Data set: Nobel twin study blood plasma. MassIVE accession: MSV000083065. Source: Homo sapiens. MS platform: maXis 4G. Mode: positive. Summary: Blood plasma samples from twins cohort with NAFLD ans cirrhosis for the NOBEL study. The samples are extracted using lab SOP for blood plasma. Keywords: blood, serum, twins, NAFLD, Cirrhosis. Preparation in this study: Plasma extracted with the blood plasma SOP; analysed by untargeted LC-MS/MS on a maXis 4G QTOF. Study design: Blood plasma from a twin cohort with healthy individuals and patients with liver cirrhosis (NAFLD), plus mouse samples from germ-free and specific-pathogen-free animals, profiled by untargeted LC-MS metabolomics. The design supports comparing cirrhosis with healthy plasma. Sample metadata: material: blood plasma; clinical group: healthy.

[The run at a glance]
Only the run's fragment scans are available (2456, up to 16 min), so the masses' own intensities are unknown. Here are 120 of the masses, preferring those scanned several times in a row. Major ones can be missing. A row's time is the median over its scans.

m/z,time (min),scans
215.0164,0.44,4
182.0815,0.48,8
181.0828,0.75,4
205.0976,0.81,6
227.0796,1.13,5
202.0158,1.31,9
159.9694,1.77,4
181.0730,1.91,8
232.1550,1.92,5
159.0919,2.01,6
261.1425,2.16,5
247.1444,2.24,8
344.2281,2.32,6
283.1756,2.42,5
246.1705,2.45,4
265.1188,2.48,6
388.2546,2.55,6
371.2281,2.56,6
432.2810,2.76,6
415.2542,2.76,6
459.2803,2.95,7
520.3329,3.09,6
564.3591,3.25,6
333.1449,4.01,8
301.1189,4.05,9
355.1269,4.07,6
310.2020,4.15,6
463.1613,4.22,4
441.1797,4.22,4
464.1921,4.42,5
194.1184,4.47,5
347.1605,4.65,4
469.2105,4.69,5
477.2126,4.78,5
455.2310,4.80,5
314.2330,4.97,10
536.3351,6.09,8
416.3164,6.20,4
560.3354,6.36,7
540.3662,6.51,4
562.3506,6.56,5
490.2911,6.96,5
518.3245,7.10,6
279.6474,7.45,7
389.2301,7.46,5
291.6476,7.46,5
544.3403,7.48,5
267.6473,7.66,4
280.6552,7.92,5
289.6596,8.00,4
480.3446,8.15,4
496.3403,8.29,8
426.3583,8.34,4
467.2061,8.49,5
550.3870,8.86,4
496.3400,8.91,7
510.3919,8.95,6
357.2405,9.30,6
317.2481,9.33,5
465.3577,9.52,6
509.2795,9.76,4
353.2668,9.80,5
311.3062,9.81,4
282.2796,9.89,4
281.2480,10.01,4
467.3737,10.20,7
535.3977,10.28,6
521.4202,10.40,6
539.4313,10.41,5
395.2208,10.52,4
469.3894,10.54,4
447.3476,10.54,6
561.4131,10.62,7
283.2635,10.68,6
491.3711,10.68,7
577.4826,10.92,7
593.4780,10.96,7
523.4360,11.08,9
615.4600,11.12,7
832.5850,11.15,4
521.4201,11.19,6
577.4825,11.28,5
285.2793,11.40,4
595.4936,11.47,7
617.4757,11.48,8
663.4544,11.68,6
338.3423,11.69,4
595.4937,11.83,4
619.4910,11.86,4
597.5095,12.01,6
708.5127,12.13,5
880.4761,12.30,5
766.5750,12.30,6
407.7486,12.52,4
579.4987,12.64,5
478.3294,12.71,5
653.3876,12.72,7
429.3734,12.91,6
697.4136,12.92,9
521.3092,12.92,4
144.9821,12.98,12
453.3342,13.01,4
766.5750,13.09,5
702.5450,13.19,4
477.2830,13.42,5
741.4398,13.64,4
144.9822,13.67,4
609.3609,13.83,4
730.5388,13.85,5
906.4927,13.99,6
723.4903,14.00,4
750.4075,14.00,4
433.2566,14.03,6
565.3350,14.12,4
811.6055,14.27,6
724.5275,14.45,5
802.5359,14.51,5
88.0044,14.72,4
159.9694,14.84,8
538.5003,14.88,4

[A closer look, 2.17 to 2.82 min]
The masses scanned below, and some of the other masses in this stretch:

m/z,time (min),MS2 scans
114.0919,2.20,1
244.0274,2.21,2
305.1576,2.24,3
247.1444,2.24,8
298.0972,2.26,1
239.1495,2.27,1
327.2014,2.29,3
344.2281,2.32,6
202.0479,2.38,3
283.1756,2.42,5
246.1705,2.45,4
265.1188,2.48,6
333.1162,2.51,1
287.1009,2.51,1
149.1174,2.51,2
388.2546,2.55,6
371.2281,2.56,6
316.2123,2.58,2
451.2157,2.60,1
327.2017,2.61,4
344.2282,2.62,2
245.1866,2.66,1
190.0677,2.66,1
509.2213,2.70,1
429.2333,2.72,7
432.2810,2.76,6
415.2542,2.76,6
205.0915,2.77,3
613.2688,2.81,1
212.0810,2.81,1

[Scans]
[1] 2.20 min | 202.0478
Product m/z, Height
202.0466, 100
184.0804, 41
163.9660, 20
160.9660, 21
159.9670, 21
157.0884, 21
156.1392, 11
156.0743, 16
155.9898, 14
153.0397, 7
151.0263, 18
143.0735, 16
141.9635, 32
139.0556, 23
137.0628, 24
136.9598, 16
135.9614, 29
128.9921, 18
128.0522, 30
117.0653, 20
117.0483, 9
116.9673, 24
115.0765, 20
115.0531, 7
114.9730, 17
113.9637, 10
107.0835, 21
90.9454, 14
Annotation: Composition C9H9NNaO3+; not identified further. Another ion of the same compound would help confirm this. Some main peaks are unassigned, so the spectrum may be mixed.

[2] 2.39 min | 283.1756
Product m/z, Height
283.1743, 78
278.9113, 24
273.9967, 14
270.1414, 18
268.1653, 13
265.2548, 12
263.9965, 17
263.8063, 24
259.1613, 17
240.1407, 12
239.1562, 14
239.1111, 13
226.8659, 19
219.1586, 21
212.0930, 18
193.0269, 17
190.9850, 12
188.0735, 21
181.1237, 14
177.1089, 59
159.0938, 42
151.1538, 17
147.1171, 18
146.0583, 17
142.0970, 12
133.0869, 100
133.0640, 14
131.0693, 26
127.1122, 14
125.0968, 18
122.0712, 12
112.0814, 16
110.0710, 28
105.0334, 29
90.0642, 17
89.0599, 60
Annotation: Tentatively Hexaethylene glycol, OCCOCCOCCOCCOCCOCCO (C12H26O7, [M+H]+). Some main peaks are unassigned, so the spectrum may be mixed.

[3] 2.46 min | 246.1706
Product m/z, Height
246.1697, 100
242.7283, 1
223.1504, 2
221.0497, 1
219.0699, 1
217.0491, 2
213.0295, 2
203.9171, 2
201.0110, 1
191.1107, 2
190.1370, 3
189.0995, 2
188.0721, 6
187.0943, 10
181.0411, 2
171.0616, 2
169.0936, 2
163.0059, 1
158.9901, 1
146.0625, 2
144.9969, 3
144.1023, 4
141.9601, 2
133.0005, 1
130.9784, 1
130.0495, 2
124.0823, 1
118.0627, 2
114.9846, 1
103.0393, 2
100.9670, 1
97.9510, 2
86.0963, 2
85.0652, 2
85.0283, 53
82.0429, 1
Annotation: Composition C12H24NO4+; not identified further. Confidence 0.98.
Annotated peaks: 246.1697: precursor; 144.1023: C7H14NO2+; 85.0652: C5H9O+; 85.0283: C4H5O2+

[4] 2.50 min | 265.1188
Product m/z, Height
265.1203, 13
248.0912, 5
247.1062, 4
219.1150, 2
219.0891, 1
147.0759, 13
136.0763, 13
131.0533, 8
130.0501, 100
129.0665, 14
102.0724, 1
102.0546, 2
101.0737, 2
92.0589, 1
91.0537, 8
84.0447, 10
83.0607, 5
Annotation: Phenylacetylglutamine, C13H16N2O4, [M+H]+, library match (level 2). SMILES N=C(O)CCC(N=C(O)Cc1ccccc1)C(=O)O. Belongs to Organic acids and derivatives / Carboxylic acids and derivatives.
Annotated peaks: 265.1203: precursor; 248.0912: C13H14NO4+; 147.0759: C5H11N2O3+; 136.0763: C8H10NO+; 130.0501: C5H8NO3+; 129.0665: C5H9N2O2+; 102.0546: C4H8NO2+; 91.0537: C7H7+ benzyl/tropylium; 84.0447: C4H6NO+; 83.0607: C4H7N2+

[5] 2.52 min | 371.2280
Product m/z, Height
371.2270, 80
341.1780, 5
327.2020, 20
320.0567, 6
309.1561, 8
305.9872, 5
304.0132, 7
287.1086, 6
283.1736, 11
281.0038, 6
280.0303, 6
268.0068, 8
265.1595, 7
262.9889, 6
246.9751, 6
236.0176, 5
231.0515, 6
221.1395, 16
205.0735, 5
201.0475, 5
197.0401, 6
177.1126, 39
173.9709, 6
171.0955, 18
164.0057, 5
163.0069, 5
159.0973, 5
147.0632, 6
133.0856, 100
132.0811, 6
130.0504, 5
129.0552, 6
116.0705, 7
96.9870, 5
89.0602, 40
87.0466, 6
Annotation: Composition C16H35O9+; not identified further. Confidence 0.98.
Annotated peaks: 371.2270: precursor; 327.2020: C14H31O8+; 221.1395: C10H21O5+; 177.1126: C8H17O4+; 133.0856: C6H13O3+; 129.0552: C6H9O3+; 89.0602: C4H9O2+

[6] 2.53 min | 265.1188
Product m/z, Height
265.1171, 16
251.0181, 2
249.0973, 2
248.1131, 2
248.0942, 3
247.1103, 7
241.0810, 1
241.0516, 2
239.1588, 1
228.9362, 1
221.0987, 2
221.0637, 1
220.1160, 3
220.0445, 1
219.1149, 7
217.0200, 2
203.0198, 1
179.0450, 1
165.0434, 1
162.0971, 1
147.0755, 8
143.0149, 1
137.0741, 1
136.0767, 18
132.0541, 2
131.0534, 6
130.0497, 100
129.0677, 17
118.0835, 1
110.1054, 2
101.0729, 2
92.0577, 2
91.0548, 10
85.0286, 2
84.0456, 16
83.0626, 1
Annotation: [M+H]+ of Phenylacetylglutamine (C13H16N2O4); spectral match. c1ccc(CC(O)=NC(CCC(=N)O)C(=O)O)cc1. Compound class: Carboxylic acids and derivatives.
Annotated peaks: 265.1171: precursor; 136.0767: C8H10NO+; 130.0497: C5H8NO3+; 91.0548: C7H7+ benzyl/tropylium

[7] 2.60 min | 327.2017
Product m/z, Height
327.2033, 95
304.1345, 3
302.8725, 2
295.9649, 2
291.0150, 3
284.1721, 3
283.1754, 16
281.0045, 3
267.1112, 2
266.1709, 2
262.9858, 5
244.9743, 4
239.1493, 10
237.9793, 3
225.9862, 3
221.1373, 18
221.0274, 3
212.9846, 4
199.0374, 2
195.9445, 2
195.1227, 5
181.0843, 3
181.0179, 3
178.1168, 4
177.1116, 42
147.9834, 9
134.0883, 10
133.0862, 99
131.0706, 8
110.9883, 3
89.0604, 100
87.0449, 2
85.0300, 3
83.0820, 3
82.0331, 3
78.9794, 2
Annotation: [M+H]+ of C14H30O8: heptaethylene glycol, OCCOCCOCCOCCOCCOCCOCCO, or an isomer much like it. Confidence 0.95. Class: Organooxygen compounds.
Candidates for C14H30O8 [M+H]+, with the chance of each: heptaethylene glycol, OCCOCCOCCOCCOCCOCCOCCO, p=0.23; something else, p=0.77
Annotated peaks: 327.2033: precursor; 283.1754: C12H27O7+; 239.1493: C10H23O6+; 195.1227: C8H19O5+; 177.1116: C8H17O4+; 133.0862: C6H13O3+; 131.0706: C6H11O3+; 89.0604: C4H9O2+

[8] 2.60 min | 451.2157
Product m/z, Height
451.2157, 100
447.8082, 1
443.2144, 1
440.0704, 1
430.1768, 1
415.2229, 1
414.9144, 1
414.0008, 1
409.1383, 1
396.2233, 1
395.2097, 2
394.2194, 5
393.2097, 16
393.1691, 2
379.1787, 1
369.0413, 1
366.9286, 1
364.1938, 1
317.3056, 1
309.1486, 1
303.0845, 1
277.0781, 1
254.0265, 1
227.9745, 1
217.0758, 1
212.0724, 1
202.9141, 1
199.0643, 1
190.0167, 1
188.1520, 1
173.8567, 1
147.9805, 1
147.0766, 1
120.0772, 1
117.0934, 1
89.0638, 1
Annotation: Composition C18H36NaO11+; not identified further. Another ion of the same compound would help confirm this. Confidence 0.95.
Annotated peaks: 451.2157: precursor; 393.2097: C16H34NaO9+

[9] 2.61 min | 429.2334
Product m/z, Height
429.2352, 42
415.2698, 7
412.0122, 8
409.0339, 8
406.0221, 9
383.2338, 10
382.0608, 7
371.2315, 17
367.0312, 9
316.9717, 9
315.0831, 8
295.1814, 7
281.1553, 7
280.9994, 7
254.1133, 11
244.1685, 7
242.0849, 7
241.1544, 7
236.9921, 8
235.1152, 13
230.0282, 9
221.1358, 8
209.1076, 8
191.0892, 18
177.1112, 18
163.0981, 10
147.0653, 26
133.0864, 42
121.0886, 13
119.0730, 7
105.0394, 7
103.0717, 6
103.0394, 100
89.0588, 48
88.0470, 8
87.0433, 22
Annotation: Composition C18H37O11+; not identified further. Confidence 0.96.
Annotated peaks: 429.2352: precursor; 147.0653: C6H11O4+; 133.0864: C6H13O3+; 103.0394: C4H7O3+; 89.0588: C4H9O2+; 87.0433: C4H7O2+

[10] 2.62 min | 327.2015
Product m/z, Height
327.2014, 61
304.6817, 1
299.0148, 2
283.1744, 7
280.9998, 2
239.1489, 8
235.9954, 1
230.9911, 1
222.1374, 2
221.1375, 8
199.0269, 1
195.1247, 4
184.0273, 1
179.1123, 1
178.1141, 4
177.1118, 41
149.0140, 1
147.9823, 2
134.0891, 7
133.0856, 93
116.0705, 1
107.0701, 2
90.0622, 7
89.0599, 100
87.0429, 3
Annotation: [M+H]+ of C14H30O8: heptaethylene glycol, OCCOCCOCCOCCOCCOCCOCCO, or an isomer much like it. Confidence 0.98. Class: Organooxygen compounds.
Candidates for C14H30O8 [M+H]+, with the chance of each: heptaethylene glycol, OCCOCCOCCOCCOCCOCCOCCO, p=0.48; something else, p=0.52
Annotated peaks: 327.2014: precursor; 283.1744: C12H27O7+; 239.1489: C10H23O6+; 177.1118: C8H17O4+; 133.0856: C6H13O3+; 89.0599: C4H9O2+

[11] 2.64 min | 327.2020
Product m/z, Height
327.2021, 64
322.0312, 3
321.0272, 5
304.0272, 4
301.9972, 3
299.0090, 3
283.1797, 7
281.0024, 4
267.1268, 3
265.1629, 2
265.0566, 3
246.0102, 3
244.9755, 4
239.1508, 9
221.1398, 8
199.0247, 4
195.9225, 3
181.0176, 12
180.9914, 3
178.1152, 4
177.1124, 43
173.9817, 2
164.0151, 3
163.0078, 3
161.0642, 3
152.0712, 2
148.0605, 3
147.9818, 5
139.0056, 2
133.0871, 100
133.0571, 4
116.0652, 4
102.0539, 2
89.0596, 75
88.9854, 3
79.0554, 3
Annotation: Tentatively heptaethylene glycol, OCCOCCOCCOCCOCCOCCOCCO (C14H30O8, [M+H]+). This scan alone may not settle the call. Confidence 0.52.
Candidates for C14H30O8 [M+H]+, with the chance of each: heptaethylene glycol, OCCOCCOCCOCCOCCOCCOCCO, p=0.52; COCCOCOCCOCCOCCOCOCCOC, p=0.04; CCOC(O)COCCOCCOCCOCCOCCO, p=0.03; something else, p=0.41
Annotated peaks: 327.2021: precursor; 177.1124: C8H17O4+; 133.0871: C6H13O3+; 89.0596: C4H9O2+

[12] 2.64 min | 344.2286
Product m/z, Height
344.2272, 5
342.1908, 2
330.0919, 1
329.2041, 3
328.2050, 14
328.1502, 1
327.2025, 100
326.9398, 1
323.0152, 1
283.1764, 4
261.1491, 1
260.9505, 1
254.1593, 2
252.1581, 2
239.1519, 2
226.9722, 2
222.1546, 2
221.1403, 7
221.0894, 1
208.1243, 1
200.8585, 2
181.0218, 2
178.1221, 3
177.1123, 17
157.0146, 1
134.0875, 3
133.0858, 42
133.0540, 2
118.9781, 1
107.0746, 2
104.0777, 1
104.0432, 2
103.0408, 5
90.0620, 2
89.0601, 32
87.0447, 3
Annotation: Elutes with scan 7, and together they fit one molecule, C14H30O8, as [M+H]+ there and [M+NH4]+ here. [M+NH4]+ of C14H30O8: heptaethylene glycol, OCCOCCOCCOCCOCCOCCOCCO. Confidence 0.96. Class: Organooxygen compounds.
Candidates for C14H30O8 [M+NH4]+, with the chance of each: heptaethylene glycol, OCCOCCOCCOCCOCCOCCOCCO, p=0.96; something else, p=0.04
Annotated peaks: 344.2272: precursor; 327.2025: C14H31O8+; 177.1123: C8H17O4+; 133.0858: C6H13O3+; 89.0601: C4H9O2+

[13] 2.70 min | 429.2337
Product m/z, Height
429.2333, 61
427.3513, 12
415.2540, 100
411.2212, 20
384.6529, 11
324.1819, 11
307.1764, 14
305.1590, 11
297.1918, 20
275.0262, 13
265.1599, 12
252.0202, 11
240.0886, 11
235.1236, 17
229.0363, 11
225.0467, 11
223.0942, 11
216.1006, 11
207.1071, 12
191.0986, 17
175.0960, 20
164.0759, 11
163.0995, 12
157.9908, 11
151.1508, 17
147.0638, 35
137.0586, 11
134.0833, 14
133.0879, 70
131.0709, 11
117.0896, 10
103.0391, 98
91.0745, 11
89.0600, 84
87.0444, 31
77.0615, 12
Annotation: Composition C18H37O11+; not identified further.

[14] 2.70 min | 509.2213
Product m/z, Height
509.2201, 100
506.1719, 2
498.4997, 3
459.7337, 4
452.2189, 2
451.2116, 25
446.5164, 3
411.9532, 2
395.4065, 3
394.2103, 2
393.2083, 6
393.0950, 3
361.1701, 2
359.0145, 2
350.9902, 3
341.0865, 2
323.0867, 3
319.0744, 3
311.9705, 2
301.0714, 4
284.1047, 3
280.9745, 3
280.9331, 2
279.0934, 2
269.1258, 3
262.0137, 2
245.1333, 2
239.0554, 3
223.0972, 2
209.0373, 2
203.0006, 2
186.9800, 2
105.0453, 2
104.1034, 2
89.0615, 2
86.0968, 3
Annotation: By mass alone: 105.0453 C6H5N2+, 86.0968 C5H12N+.

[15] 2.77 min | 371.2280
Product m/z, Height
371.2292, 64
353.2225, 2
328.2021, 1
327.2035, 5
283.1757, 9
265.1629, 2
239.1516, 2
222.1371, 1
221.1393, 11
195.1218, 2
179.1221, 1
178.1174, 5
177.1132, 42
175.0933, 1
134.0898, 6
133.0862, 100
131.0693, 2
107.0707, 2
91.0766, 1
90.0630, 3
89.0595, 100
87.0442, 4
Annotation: [M+H]+ of C16H34O9: Octaethylene glycol, OCCOCCOCCOCCOCCOCCOCCOCCO. Confidence 0.91. Class: Organooxygen compounds.
Candidates for C16H34O9 [M+H]+, with the chance of each: Octaethylene glycol, OCCOCCOCCOCCOCCOCCOCCOCCO, p=0.91; something else, p=0.09
Annotated peaks: 371.2292: precursor; 283.1757: C12H27O7+; 221.1393: C10H21O5+; 177.1132: C8H17O4+; 133.0862: C6H13O3+; 89.0595: C4H9O2+

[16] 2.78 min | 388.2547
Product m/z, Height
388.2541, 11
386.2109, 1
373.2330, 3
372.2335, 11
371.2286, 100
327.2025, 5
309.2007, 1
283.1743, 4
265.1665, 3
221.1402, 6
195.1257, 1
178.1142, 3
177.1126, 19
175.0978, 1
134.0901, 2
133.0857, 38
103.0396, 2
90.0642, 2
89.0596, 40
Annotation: Elutes with scan 15, and the two masses fit one molecule, C16H34O9, as [M+H]+ there and [M+NH4]+ here. Likely Octaethylene glycol, OCCOCCOCCOCCOCCOCCOCCOCCO (C16H34O9, [M+NH4]+). Confidence 0.77. Class: Organooxygen compounds.
Candidates for C16H34O9 [M+NH4]+, with the chance of each: Octaethylene glycol, OCCOCCOCCOCCOCCOCCOCCOCCO, p=0.77; something else, p=0.23
Annotated peaks: 388.2541: precursor; 371.2286: C16H35O9+; 327.2025: C14H31O8+; 177.1126: C8H17O4+; 133.0857: C6H13O3+; 89.0596: C4H9O2+

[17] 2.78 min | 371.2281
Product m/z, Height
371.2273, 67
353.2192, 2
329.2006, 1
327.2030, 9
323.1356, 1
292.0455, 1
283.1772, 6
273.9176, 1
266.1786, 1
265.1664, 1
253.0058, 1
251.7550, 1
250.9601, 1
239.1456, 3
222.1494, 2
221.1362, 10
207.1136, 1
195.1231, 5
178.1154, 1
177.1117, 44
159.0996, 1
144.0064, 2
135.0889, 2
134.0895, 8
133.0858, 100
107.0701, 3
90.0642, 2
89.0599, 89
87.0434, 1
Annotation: [M+H]+ of C16H34O9: Octaethylene glycol, OCCOCCOCCOCCOCCOCCOCCOCCO. Confidence 0.90. Class: Organooxygen compounds.
Candidates for C16H34O9 [M+H]+, with the chance of each: Octaethylene glycol, OCCOCCOCCOCCOCCOCCOCCOCCO, p=0.90; something else, p=0.10
Annotated peaks: 371.2273: precursor; 327.2030: C14H31O8+; 195.1231: C8H19O5+; 177.1117: C8H17O4+; 133.0858: C6H13O3+; 89.0599: C4H9O2+

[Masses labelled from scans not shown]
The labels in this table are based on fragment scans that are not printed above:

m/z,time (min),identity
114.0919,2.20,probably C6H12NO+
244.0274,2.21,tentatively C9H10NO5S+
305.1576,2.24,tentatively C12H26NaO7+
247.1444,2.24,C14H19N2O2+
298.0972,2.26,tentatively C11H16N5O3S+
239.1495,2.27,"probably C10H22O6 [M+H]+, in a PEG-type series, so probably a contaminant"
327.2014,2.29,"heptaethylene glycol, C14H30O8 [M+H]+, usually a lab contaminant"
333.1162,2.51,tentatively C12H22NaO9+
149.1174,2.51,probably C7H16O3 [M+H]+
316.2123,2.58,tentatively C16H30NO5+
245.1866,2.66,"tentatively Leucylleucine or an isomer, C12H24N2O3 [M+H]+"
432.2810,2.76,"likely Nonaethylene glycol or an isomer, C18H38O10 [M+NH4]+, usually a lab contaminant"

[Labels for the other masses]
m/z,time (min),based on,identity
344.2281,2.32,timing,"probably [M+NH4]+ of the molecule that gives 327.2014 (heptaethylene glycol), usually a lab contaminant"
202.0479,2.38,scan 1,probably C9H9NNaO3+ (the spectrum may be mixed)
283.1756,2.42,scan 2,"tentatively Hexaethylene glycol, C12H26O7 [M+H]+ (the spectrum may be mixed), usually a lab contaminant"
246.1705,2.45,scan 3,C12H24NO4+
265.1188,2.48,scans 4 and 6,"putatively Phenylacetylglutamine, C13H16N2O4 [M+H]+"
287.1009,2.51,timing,probably [M+Na]+ of the molecule that gives 265.1188 (putatively Phenylacetylglutamine)
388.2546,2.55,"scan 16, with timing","probably [M+NH4]+ of the molecule that gives 371.2281 (Octaethylene glycol), usually a lab contaminant"
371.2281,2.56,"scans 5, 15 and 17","Octaethylene glycol, C16H34O9 [M+H]+, usually a lab contaminant"
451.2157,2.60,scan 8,probably C18H36NaO11+
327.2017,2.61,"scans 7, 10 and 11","heptaethylene glycol or an isomer, C14H30O8 [M+H]+, usually a lab contaminant"
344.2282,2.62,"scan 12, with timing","probably [M+NH4]+ of the molecule that gives 327.2017 (heptaethylene glycol or an isomer), usually a lab contaminant"
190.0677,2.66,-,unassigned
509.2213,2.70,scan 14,unassigned
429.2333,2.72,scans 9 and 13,C18H37O11+
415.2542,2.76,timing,"probably [M+H]+ of the molecule that gives 432.2810 (likely Nonaethylene glycol or an isomer), usually a lab contaminant"
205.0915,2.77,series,"likely an ethoxylated polymer, in a series 44.026 Da apart in neutral mass"
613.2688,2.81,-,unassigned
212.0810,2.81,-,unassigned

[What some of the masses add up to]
- At 2.29 min, 2 masses probably come from one molecule, heptaethylene glycol (C14H30O8), usually a lab contaminant: 327.2014 [M+H]+ and 344.2281 [M+NH4]+.
- At 2.48 min, 2 masses probably come from one molecule, putatively Phenylacetylglutamine (C13H16N2O4): 265.1188 [M+H]+ and 287.1009 [M+Na]+.
- At 2.56 min, 2 masses probably come from one molecule, Octaethylene glycol (C16H34O9), usually a lab contaminant: 371.2281 [M+H]+ and 388.2546 [M+NH4]+.
- At 2.61 min, 2 masses probably come from one molecule, heptaethylene glycol or an isomer (C14H30O8), usually a lab contaminant: 327.2017 [M+H]+ and 344.2282 [M+NH4]+.
- At 2.76 min, 2 masses probably come from one molecule, likely Nonaethylene glycol or an isomer (C18H38O10), usually a lab contaminant: 432.2810 [M+NH4]+ and 415.2542 [M+H]+.